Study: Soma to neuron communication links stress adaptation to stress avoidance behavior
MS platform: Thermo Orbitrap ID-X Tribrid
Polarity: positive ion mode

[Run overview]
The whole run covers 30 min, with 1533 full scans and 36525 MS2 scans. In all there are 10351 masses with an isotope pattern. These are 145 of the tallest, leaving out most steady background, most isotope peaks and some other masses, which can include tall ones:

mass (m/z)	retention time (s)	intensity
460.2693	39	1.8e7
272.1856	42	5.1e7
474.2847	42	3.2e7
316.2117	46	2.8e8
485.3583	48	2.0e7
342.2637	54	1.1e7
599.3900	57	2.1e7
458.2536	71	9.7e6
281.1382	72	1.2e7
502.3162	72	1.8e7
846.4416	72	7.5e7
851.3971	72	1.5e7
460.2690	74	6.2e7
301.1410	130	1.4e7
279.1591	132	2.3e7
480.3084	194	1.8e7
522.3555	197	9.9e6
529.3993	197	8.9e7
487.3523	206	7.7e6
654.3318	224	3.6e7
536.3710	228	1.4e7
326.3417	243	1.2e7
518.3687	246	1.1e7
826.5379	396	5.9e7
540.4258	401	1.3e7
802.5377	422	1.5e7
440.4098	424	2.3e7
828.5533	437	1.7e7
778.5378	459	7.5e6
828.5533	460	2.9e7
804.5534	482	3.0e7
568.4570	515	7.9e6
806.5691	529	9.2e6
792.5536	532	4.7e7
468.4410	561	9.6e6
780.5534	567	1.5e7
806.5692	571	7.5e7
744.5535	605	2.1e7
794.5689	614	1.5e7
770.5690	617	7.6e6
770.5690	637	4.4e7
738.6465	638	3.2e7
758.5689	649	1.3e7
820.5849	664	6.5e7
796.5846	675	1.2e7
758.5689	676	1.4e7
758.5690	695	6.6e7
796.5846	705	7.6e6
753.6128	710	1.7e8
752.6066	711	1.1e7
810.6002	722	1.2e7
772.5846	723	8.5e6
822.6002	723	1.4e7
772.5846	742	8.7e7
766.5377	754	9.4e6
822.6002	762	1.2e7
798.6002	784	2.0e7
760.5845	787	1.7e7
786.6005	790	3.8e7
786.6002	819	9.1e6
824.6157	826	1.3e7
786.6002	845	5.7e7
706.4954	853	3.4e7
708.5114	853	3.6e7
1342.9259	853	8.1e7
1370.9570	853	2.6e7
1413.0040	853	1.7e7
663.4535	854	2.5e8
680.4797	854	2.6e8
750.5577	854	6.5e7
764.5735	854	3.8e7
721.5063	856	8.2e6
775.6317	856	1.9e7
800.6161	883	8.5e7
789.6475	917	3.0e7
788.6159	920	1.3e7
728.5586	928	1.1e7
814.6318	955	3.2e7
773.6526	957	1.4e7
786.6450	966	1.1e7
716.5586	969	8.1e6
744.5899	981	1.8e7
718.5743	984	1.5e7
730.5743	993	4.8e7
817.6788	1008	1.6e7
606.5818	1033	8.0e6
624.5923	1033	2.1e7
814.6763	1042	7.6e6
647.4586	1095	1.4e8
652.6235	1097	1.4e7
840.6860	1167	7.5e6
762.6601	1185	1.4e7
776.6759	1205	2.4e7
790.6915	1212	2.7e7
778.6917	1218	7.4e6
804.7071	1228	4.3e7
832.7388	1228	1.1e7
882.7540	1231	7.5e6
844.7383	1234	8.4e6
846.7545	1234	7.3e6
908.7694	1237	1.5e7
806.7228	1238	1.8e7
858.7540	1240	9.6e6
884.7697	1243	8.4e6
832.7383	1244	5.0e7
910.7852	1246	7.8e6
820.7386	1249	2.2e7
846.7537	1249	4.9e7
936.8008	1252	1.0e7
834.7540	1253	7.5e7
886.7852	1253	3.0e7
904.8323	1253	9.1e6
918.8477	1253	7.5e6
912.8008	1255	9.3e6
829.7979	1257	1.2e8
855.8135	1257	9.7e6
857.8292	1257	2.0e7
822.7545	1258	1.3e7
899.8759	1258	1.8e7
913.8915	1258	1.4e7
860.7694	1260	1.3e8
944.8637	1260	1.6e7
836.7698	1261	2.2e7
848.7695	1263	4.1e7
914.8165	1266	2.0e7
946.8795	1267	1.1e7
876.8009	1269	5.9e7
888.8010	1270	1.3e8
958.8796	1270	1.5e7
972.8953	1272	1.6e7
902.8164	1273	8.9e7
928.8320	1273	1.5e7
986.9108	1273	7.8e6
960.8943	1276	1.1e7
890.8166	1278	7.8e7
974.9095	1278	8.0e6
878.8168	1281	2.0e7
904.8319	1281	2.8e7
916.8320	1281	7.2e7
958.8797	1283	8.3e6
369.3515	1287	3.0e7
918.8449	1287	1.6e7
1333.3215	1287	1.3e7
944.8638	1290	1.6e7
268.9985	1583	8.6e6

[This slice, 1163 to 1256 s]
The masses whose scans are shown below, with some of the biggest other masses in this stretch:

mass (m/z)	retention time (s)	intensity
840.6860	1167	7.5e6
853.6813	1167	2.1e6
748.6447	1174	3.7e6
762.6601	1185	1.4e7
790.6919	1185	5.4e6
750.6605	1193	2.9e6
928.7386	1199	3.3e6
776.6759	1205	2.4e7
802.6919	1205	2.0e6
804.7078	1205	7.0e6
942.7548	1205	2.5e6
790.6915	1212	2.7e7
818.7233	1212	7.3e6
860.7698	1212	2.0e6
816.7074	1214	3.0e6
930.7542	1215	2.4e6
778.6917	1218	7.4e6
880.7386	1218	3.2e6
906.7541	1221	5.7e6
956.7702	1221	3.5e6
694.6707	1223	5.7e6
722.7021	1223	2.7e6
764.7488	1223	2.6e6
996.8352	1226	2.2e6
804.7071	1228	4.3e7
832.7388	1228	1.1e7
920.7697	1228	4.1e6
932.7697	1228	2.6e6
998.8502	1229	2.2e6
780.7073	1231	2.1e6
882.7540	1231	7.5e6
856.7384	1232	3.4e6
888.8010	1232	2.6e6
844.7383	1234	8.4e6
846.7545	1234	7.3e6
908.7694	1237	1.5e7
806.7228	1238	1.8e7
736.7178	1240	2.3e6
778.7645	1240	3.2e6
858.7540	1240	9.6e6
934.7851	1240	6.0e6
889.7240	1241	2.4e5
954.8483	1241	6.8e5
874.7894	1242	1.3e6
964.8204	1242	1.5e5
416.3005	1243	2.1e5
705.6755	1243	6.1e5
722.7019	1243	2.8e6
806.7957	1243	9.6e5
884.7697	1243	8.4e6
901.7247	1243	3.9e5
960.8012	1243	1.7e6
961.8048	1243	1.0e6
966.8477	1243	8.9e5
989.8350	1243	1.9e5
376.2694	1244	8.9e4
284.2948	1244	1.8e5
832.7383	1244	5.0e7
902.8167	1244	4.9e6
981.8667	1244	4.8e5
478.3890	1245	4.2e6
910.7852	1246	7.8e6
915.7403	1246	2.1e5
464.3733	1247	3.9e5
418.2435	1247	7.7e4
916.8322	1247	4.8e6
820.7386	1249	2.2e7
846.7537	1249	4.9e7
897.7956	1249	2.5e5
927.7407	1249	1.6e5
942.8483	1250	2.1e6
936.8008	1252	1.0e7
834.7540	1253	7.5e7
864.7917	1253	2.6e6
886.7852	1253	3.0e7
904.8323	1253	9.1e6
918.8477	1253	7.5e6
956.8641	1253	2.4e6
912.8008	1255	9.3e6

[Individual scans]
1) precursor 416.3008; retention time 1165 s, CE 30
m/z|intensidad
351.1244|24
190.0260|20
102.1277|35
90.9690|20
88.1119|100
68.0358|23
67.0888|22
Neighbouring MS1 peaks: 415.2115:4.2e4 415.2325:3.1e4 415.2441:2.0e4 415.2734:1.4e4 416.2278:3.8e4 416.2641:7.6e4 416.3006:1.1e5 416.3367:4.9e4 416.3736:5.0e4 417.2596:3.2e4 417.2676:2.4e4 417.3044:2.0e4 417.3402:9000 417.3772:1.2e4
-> Tentative composition C22H42NO6+. A better scan would help confirm this. The spectrum may be mixed.
Peaks: 102.1277 C6H16N+; 88.1119 C5H14N+

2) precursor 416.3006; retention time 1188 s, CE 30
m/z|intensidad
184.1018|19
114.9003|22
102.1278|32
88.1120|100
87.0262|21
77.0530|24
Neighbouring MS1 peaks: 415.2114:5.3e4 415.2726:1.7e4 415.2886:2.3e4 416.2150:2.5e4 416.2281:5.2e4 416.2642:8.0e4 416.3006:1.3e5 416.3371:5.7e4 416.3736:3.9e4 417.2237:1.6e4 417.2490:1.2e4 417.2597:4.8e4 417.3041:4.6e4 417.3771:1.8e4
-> Ranked ion formulas (unconfirmed): C22H42NO6+, score 0.46. Low-mass fragments fit 102.1278 C6H16N+, 88.1120 C5H14N+. The spectrum may be mixed.

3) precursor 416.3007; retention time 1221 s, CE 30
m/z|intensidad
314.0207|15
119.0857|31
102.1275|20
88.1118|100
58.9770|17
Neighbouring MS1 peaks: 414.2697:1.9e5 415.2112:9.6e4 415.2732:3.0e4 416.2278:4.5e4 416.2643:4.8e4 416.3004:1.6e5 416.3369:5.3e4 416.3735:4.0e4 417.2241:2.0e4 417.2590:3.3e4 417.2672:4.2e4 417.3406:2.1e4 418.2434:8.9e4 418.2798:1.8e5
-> Ranked ion formulas (unconfirmed): C22H42NO6+, score 0.74. Assuming C22H42NO6+: assigned ions: 119.0857 C9H11+, 102.1275 C6H16N+, 88.1118 C5H14N+. The spectrum may be mixed.

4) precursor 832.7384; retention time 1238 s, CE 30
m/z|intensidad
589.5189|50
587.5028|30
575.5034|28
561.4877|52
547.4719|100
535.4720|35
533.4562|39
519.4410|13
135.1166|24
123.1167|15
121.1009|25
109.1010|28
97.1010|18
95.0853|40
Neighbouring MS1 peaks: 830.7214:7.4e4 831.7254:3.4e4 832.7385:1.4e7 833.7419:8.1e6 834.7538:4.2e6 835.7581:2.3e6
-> Lipid: TG 49:3 (C52H94O6, [M+NH4]+).
Peaks: 589.5189 C38H69O4+; 587.5028 C38H67O4+; 575.5034 C37H67O4+; 561.4877 C36H65O4+; 547.4719 C35H63O4+; 535.4720 C34H63O4+; 533.4562 C34H61O4+; 519.4410 C33H59O4+; 135.1166 C10H15+; 123.1167 C9H15+; 121.1009 C9H13+; 109.1010 C8H13+; 97.1010 C7H13+; 95.0853 C7H11+

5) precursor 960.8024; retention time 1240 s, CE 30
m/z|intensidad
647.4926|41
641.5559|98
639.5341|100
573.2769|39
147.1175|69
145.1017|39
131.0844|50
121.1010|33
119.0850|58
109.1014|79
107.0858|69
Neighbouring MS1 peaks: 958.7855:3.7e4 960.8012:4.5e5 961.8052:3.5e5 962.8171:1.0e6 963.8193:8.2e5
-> Tentative composition C62H106NO6+.
Peaks: 639.5341 C42H71O4+; 147.1175 C11H15+; 145.1017 C11H13+; 131.0844 C10H11+; 121.1010 C9H13+; 119.0850 C9H11+; 109.1014 C8H13+; 107.0858 C8H11+

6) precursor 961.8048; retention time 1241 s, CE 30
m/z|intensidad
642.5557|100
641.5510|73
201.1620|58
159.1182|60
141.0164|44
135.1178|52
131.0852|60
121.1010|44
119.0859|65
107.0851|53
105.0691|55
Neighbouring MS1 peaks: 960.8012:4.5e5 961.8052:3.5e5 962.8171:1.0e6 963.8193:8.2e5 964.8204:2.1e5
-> Tentative composition C62H106NO6+.

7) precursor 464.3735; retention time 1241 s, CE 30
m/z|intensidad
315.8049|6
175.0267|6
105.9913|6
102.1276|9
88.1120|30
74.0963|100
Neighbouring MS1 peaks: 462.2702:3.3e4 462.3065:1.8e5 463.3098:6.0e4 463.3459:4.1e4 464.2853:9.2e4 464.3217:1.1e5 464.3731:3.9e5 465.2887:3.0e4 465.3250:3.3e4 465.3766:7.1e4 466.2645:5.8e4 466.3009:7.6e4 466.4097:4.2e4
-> The ion is C28H50NO4+.
Peaks: 102.1276 C6H16N+; 88.1120 C5H14N+; 74.0963 C4H12N+

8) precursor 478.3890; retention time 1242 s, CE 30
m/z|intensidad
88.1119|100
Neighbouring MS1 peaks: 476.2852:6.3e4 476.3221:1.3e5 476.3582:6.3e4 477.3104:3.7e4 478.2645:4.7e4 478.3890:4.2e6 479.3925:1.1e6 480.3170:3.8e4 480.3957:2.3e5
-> The ion is C29H52NO4+.
Peaks: 88.1119 C5H14N+

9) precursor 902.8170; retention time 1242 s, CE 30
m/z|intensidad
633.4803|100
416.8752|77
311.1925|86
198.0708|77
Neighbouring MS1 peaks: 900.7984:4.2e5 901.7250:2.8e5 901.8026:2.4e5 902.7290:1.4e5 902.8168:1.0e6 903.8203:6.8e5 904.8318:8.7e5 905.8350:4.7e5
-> Tentative composition C57H108NO6+.

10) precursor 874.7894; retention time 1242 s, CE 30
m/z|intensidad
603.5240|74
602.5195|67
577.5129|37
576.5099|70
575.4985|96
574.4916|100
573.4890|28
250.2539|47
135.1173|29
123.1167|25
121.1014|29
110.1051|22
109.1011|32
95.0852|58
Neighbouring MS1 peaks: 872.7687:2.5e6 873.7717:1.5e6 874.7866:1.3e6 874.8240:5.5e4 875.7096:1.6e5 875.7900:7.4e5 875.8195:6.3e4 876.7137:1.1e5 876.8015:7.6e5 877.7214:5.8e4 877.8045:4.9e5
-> The ion is C55H104NO6+.

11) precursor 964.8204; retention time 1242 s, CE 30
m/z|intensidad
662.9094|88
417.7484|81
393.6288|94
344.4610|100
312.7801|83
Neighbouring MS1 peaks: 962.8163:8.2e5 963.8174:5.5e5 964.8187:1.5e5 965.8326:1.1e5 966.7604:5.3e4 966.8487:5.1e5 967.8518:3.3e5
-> Tentative composition C62H108NO6+. What was isolated is the M+2 isotope of that ion.

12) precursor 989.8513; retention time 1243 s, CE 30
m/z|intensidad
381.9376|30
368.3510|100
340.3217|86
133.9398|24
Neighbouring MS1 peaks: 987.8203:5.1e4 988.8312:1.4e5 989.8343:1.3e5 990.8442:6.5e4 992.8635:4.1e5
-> Tentative composition C65H113O6+. This ion alone may not settle the call. Much of the strong signal is not assigned to this ion.

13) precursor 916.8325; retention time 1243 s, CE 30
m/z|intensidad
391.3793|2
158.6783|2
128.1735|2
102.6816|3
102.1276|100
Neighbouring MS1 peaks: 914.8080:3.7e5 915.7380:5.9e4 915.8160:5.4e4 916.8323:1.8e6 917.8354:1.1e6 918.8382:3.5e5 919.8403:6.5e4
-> Tentative composition C58H110NO6+. A better scan would help confirm this.

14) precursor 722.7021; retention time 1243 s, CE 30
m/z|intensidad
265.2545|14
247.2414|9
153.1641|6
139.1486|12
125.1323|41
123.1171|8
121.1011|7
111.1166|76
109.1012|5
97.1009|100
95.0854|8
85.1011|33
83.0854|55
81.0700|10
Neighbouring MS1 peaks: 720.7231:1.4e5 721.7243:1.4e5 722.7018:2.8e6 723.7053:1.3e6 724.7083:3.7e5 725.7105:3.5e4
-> Tentative composition C46H92NO4+.
Peaks: 247.2414 C18H31+; 153.1641 C11H21+; 139.1486 C10H19+; 125.1323 C9H17+; 123.1171 C9H15+; 121.1011 C9H13+; 111.1166 C8H15+; 109.1012 C8H13+; 97.1009 C7H13+; 95.0854 C7H11+; 85.1011 C6H13+; 83.0854 C6H11+; 81.0700 C6H9+

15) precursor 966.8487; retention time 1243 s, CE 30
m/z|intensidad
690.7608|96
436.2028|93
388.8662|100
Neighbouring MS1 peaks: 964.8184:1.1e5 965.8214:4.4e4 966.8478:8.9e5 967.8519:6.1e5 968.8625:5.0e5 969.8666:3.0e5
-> Tentative composition C62H112NO6+. A better scan would help confirm this.

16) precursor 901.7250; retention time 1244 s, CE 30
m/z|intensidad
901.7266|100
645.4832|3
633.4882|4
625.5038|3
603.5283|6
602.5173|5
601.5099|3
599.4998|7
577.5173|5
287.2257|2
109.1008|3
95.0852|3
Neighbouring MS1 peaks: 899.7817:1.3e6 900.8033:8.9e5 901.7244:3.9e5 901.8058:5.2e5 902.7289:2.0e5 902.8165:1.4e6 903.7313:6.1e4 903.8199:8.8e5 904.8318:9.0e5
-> Likely formula C57H98O6 ([M+Na]+, ion C57H98NaO6+). The spectrum may be mixed.
Peaks: 901.7266 precursor; 645.4832 C41H66NaO4+; 633.4882 C42H65O4+; 599.4998 C37H68NaO4+; 109.1008 C8H13+; 95.0852 C7H11+

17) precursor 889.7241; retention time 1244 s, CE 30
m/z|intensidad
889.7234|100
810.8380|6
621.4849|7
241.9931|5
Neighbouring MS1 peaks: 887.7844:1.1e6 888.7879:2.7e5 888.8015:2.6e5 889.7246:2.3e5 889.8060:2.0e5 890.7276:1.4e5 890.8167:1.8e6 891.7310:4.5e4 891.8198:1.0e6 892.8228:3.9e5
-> The ion is C56H98NaO6+. This ion alone may not settle the call.

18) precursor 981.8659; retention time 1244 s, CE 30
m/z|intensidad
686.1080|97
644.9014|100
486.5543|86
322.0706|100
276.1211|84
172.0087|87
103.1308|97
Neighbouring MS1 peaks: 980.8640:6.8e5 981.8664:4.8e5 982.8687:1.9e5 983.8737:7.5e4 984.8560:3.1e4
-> Tentative composition C63H114NO6+. What was isolated is the M+1 isotope of that ion.

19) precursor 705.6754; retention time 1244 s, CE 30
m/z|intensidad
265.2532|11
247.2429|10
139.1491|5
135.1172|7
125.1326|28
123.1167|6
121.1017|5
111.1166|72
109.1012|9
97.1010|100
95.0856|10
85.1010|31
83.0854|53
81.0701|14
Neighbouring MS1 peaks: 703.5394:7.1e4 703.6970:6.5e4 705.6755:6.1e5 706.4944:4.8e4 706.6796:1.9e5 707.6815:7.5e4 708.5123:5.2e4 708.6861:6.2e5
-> Tentative composition C46H89O4+.
Peaks: 265.2532 C18H33O+; 135.1172 C10H15+; 125.1326 C9H17+; 123.1167 C9H15+; 121.1017 C9H13+; 111.1166 C8H15+; 109.1012 C8H13+; 97.1010 C7H13+; 95.0856 C7H11+; 85.1010 C6H13+; 83.0854 C6H11+; 81.0701 C6H9+

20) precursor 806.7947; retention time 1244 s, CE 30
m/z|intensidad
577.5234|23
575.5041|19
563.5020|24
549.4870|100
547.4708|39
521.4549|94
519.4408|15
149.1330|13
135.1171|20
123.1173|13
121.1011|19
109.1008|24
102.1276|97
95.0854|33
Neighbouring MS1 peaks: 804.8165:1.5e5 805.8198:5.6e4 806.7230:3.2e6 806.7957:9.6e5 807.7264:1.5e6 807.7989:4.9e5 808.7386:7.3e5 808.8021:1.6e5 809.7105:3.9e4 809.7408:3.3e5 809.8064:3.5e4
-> Low-mass fragments fit 121.1011 C9H13+, 109.1008 C8H13+, 102.1276 C6H16N+, 95.0854 C7H11+. The spectrum may be mixed.

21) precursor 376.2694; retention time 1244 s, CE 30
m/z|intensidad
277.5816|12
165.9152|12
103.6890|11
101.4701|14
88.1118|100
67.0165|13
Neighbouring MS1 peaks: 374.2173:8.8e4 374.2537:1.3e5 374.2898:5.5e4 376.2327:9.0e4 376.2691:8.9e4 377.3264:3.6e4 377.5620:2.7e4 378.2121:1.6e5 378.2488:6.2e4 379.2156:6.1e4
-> Tentative composition C19H38NO6+. A better scan would help confirm this. The spectrum may be mixed.
Peaks: 88.1118 C5H14N+

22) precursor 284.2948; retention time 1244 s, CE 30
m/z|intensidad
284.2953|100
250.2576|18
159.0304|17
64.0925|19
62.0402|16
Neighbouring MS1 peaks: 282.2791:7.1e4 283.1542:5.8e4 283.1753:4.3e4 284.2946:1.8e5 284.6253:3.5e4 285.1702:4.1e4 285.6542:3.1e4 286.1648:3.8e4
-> Tentative composition C18H38NO+.

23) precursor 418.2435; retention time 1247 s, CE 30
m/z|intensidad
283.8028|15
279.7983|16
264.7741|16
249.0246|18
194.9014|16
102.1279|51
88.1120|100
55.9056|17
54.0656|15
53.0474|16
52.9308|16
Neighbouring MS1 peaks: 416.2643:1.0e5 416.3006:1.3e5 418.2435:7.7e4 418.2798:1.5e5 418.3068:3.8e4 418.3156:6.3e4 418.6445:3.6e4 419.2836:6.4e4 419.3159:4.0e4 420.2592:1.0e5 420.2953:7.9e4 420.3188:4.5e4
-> Low-mass fragments fit 102.1279 C6H16N+, 88.1120 C5H14N+. The spectrum may be mixed.

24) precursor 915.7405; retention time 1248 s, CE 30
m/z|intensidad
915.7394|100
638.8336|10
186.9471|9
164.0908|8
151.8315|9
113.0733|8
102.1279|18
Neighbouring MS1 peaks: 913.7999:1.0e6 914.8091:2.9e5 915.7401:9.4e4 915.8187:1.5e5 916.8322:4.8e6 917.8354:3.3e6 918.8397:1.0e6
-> Tentative composition C58H100NaO6+. A better scan would help confirm this. The spectrum may be mixed.

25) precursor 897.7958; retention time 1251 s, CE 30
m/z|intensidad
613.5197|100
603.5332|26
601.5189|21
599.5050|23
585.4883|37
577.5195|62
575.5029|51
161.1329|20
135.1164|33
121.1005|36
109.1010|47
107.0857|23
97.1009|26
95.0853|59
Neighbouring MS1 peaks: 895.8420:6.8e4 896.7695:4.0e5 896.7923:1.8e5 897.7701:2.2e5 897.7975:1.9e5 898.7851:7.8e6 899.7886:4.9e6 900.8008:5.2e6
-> Low-mass fragments fit 135.1164 C10H15+, 109.1010 C8H13+, 107.0857 C8H11+, 97.1009 C7H13+, 95.0853 C7H11+. The spectrum may be mixed.

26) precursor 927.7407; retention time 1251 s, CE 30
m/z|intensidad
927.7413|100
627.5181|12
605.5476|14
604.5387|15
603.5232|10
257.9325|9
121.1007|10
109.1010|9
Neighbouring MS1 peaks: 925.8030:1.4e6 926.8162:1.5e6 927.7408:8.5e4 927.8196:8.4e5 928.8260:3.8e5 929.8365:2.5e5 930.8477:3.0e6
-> Tentative composition C59H100NaO6+. The spectrum may be mixed.
Peaks: 927.7413 precursor; 605.5476 C37H74NaO4+; 121.1007 C9H13+; 109.1010 C8H13+

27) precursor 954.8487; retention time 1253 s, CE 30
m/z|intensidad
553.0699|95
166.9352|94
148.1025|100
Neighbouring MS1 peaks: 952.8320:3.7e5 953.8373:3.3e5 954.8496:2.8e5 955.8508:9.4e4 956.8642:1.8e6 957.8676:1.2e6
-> Tentative composition C61H112NO6+. Much of the strong signal is not assigned to this ion.

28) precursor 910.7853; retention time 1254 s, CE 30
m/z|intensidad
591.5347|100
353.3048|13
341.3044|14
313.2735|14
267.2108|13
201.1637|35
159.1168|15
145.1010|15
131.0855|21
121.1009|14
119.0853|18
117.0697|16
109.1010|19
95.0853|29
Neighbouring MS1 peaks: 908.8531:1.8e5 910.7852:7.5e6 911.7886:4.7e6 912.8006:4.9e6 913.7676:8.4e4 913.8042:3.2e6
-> Lipid: TG 55:6 (C58H100O6, [M+NH4]+). Only the total of carbons and double bonds is known.
Peaks: 591.5347 C38H71O4+; 353.3048 C22H41O3+; 341.3044 C21H41O3+; 313.2735 C19H37O3+; 267.2108 C20H27+; 201.1637 C15H21+; 159.1168 C12H15+; 145.1010 C11H13+; 131.0855 C10H11+; 121.1009 C9H13+; 119.0853 C9H11+; 117.0697 C9H9+; 109.1010 C8H13+; 95.0853 C7H11+

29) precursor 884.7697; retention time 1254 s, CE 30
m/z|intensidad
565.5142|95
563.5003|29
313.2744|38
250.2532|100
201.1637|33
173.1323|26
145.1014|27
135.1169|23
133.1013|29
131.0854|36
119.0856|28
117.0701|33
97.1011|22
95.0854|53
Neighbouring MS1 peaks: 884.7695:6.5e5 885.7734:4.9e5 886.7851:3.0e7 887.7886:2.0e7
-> The ion is C56H102NO6+. Class: Glycerolipids.
Peaks: 250.2532 C17H32N+; 201.1637 C15H21+; 173.1323 C13H17+; 145.1014 C11H13+; 135.1169 C10H15+; 133.1013 C10H13+; 131.0854 C10H11+; 119.0856 C9H11+; 117.0701 C9H9+; 97.1011 C7H13+; 95.0854 C7H11+

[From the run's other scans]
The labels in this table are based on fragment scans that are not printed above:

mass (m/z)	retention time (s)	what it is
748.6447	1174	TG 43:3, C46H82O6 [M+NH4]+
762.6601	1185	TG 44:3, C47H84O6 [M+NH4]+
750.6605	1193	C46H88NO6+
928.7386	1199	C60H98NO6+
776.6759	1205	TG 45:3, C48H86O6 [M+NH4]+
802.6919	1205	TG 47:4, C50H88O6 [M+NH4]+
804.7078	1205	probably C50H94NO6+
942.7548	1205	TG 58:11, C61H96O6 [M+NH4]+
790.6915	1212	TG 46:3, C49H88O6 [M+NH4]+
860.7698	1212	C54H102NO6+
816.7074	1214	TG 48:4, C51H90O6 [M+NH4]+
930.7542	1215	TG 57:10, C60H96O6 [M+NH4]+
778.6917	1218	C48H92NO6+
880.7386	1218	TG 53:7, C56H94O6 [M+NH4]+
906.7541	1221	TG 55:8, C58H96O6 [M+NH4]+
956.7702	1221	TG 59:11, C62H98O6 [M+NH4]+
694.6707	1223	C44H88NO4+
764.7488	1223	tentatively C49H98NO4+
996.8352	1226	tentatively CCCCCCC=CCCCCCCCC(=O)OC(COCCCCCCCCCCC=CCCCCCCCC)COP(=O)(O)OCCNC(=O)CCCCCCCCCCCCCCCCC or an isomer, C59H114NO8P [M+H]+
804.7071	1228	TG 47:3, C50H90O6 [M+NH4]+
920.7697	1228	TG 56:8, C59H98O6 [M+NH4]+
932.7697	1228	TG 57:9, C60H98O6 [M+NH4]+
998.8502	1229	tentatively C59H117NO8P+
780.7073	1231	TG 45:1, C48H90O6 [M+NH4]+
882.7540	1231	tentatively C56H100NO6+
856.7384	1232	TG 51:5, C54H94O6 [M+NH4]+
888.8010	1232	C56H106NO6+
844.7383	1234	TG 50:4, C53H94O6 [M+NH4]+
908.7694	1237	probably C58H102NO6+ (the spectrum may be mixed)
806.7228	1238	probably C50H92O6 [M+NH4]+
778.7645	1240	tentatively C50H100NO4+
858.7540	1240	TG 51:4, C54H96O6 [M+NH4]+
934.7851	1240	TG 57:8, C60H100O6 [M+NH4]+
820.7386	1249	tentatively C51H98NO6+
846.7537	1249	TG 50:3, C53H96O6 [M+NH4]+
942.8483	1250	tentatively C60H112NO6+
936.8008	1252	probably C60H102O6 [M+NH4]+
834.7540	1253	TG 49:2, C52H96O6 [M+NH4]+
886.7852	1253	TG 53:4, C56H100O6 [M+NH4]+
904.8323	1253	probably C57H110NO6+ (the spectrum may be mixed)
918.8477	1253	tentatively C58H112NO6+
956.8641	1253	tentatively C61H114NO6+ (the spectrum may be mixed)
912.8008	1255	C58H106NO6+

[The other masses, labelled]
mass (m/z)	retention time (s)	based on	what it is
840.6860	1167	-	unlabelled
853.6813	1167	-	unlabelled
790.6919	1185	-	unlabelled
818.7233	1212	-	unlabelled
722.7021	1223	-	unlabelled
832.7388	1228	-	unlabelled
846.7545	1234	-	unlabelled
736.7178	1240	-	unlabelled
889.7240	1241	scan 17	probably C56H98NaO6+
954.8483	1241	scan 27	tentatively C61H112NO6+ (the spectrum may be mixed)
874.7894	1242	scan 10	probably C55H104NO6+
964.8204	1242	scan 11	perhaps an isotope peak of C62H108NO6+
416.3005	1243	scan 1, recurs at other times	tentatively C22H42NO6+ (the spectrum may be mixed) (perhaps background, or a peak's tail)
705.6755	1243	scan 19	tentatively C46H89O4+
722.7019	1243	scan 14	tentatively C46H92NO4+
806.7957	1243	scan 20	unlabelled
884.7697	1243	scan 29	C56H102NO6+
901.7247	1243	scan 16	probably C57H98O6 [M+Na]+ (the spectrum may be mixed)
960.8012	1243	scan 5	tentatively C62H106NO6+
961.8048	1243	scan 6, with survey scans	probably an isotope peak of 960.8012
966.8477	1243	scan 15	tentatively C62H112NO6+
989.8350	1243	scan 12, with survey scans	probably an isotope peak of 988.8318, and not the ion that its scan alone suggests
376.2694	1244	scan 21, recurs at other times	tentatively C19H38NO6+ (the spectrum may be mixed) (perhaps background, or a peak's tail)
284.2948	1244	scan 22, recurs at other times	tentatively C18H38NO+ (perhaps background, or a peak's tail)
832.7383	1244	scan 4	TG 49:3, C52H94O6 [M+NH4]+
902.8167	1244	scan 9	tentatively C57H108NO6+
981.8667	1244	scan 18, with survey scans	probably an isotope peak of 980.8633
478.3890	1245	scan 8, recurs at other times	C29H52NO4+ (perhaps background, or a peak's tail)
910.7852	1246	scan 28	TG 55:6, C58H100O6 [M+NH4]+
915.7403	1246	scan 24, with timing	probably [M+Na]+ of the molecule that gives 910.7852 (TG 55:6)
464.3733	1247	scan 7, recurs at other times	C28H50NO4+ (perhaps background, or a peak's tail)
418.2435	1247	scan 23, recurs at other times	unlabelled (perhaps background, or a peak's tail)
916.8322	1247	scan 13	tentatively C58H110NO6+
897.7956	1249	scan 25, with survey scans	probably an isotope peak of 896.7917
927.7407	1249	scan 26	tentatively C59H100NaO6+ (the spectrum may be mixed)
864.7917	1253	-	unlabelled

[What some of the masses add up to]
- At 1246 s, 2 masses probably come from one molecule, TG 55:6 (C58H100O6): 910.7852 [M+NH4]+ and 915.7403 [M+Na]+.